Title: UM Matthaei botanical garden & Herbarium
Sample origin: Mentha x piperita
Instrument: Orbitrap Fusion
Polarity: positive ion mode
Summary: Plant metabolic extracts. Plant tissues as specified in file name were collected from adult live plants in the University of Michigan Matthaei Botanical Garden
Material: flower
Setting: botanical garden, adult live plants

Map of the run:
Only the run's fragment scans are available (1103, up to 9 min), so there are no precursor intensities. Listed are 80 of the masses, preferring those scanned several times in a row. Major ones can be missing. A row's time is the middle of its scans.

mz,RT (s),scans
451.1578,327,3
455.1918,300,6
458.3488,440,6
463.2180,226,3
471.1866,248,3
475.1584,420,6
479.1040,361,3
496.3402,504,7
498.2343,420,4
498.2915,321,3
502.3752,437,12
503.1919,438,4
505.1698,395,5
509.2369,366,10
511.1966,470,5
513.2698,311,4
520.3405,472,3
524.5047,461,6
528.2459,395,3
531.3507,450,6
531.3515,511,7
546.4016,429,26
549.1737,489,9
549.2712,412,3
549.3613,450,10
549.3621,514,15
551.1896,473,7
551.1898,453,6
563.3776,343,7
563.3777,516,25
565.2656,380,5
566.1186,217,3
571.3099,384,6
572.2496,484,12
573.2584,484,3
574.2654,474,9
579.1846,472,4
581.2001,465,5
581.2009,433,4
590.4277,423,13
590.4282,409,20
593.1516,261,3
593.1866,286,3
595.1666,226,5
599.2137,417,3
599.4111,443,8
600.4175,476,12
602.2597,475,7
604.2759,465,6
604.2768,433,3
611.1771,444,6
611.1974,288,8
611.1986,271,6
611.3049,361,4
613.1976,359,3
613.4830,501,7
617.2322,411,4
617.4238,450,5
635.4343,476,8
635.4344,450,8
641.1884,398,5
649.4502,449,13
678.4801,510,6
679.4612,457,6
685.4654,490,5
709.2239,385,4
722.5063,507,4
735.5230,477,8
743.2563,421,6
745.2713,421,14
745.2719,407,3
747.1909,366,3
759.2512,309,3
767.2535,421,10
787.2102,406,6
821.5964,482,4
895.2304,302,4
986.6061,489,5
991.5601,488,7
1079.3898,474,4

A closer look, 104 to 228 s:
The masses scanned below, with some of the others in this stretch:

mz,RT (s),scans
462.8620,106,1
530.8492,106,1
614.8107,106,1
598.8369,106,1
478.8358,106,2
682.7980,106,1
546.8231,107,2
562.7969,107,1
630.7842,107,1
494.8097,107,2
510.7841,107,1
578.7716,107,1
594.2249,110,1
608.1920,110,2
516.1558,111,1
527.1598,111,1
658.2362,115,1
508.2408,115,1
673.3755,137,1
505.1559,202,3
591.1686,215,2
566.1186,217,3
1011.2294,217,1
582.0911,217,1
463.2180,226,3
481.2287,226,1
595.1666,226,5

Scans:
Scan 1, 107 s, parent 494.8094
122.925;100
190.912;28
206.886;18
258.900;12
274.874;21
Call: Likely inorganic or metal-containing ion. (p = 0.80)

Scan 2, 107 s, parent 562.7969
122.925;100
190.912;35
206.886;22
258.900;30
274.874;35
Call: Likely inorganic or metal-containing ion. (p = 0.80)

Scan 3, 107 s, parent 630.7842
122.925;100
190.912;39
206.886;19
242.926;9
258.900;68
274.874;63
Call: Likely inorganic or metal-containing ion. (p = 0.80)

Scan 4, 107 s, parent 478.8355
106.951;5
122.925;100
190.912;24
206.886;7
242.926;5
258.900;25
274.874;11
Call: Likely inorganic or metal-containing ion. (p = 0.80)

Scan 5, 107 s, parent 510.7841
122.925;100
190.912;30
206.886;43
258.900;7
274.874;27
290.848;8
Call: Likely inorganic or metal-containing ion. (p = 0.80)

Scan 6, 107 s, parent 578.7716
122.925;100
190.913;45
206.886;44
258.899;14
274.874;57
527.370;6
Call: Likely inorganic or metal-containing ion. (p = 0.80)

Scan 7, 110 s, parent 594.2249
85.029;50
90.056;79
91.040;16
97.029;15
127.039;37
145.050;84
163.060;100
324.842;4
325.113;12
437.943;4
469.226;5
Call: The ion is C21H40NO18+. (p = 0.93). Likely class: Organooxygen compounds.
Peak assignments:
m/z 85.029 C4H5O2+
m/z 91.040 C3H7O3+
m/z 97.029 C5H5O2+
m/z 127.039 C6H7O3+
m/z 145.050 C6H9O4+
m/z 163.060 C6H11O5+
m/z 325.113 C12H21O10+

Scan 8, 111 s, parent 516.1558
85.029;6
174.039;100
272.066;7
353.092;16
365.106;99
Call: Tentative composition C18H30NO16+. This ion alone may not settle the call.

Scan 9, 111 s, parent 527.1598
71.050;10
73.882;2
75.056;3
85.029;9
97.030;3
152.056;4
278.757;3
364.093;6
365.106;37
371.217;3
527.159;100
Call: Likely formula C18H32O16 ([M+Na]+, ion C18H32NaO16+). (p = 0.74). Likely class: Organooxygen compounds.
Ranked candidates for C18H32O16 [M+Na]+:
Melezitose, OCC1OC(OC2C(O)C(CO)OC2(CO)OC2OC(CO)C(O)C(O)C2O)C(O)C(O)C1O, p=35%
none of these, p=65%
Peak assignments:
m/z 71.050 C4H7O+
m/z 85.029 C4H5O2+
m/z 365.106 C12H22NaO11+
m/z 527.159 C18H32NaO16+ (precursor)

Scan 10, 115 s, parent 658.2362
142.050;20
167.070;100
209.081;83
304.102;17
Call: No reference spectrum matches. Ranked ion formulas (unconfirmed): C29H40NO16+, score 0.32. Fragments with one fitting formula: 142.050 C6H8NO3+.

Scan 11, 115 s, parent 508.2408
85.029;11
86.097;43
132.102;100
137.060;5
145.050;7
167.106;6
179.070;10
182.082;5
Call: Tentative composition C22H38NO12+. A better scan would help confirm this. (p = 0.89).
Peak assignments:
m/z 85.029 C4H5O2+
m/z 137.060 C8H9O2+
m/z 145.050 C6H9O4+
m/z 167.106 C10H15O2+
m/z 179.070 C10H11O3+
m/z 182.082 C9H12NO3+

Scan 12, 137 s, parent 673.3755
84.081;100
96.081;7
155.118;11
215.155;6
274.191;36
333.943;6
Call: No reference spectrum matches. Formula: undetermined. Fragments with one fitting formula: 96.081 C6H10N+, 84.081 C5H10N+. Commonly read as 84.081 (lysine or pipecolate immonium), though other structures fit.

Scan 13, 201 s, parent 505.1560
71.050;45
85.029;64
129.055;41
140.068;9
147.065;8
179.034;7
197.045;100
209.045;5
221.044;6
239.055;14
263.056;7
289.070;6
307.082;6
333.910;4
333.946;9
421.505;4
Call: Likely formula C21H28O14 ([M+H]+, ion C21H29O14+). (p = 0.99).
Peak assignments:
m/z 71.050 C4H7O+
m/z 85.029 C4H5O2+
m/z 129.055 C6H9O3+
m/z 147.065 C6H11O4+
m/z 179.034 C9H7O4+
m/z 197.045 C9H9O5+
m/z 209.045 C10H9O5+
m/z 239.055 C11H11O6+
m/z 263.056 C13H11O6+
m/z 307.082 C15H15O7+

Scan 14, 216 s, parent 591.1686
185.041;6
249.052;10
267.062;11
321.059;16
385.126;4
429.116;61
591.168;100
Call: [M+Na]+ of C26H32O14; a weak lead is O=C(OCc1ccccc1)c1c(OC2OC(CO)C(O)C(O)C2O)cccc1OC1OC(CO)C(O)C(O)C1O or something close to it. (p = 0.51). Likely class: Organooxygen compounds.
Ranked candidates for C26H32O14 [M+Na]+:
O=C(OCc1ccccc1)c1c(OC2OC(CO)C(O)C(O)C2O)cccc1OC1OC(CO)C(O)C(O)C1O, p=23%
O=C(OCc1ccccc1)c1cccc(OC2OC(CO)C(O)C(O)C2O)c1OC1OC(CO)C(O)C(O)C1O, p=11%
none of these, p=66%
Peak assignments:
m/z 249.052 C14H10NaO3+
m/z 267.062 C14H12NaO4+
m/z 321.059 C13H14NaO8+
m/z 385.126 C19H22NaO7+
m/z 429.116 C20H22NaO9+
m/z 591.168 C26H32NaO14+ (precursor)

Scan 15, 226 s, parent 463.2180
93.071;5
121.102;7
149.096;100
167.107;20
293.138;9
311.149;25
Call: Tentative composition C21H35O11+. (p = 0.84). Likely class: Saccharolipids.
Peak assignments:
m/z 93.071 C7H9+
m/z 121.102 C9H13+
m/z 149.096 C10H13O+
m/z 167.107 C10H15O2+
m/z 311.149 C16H23O6+

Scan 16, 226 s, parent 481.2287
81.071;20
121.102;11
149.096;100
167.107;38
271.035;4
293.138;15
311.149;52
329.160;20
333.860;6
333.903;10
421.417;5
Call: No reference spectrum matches. Ranked ion formulas (unconfirmed): C22H33N4O8+, score 0.12. Fragments with one fitting formula: 121.102 C9H13+, 81.071 C6H9+.

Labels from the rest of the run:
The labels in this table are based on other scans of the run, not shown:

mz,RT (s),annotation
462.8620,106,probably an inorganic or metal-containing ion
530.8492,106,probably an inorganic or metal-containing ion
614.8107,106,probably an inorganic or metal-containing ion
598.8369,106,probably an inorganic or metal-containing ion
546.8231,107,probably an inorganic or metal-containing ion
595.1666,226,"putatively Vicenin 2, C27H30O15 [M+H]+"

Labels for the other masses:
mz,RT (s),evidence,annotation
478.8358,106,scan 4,probably an inorganic or metal-containing ion
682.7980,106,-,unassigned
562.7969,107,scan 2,probably an inorganic or metal-containing ion
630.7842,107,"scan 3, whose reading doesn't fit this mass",unassigned
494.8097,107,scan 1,probably an inorganic or metal-containing ion
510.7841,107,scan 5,probably an inorganic or metal-containing ion
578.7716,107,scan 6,probably an inorganic or metal-containing ion
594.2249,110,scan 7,C21H40NO18+
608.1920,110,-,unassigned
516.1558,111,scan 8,tentatively C18H30NO16+
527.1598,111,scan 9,probably C18H32O16 [M+Na]+
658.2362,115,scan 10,unassigned
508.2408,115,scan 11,tentatively C22H38NO12+
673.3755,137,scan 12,unassigned
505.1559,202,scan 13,probably C21H28O14 [M+H]+
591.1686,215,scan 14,"tentatively O=C(OCc1ccccc1)c1c(OC2OC(CO)C(O)C(O)C2O)cccc1OC1OC(CO)C(O)C(O)C1O or an isomer, C26H32O14 [M+Na]+"
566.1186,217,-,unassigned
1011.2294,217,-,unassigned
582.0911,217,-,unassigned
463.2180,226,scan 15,tentatively C21H35O11+
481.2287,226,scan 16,unassigned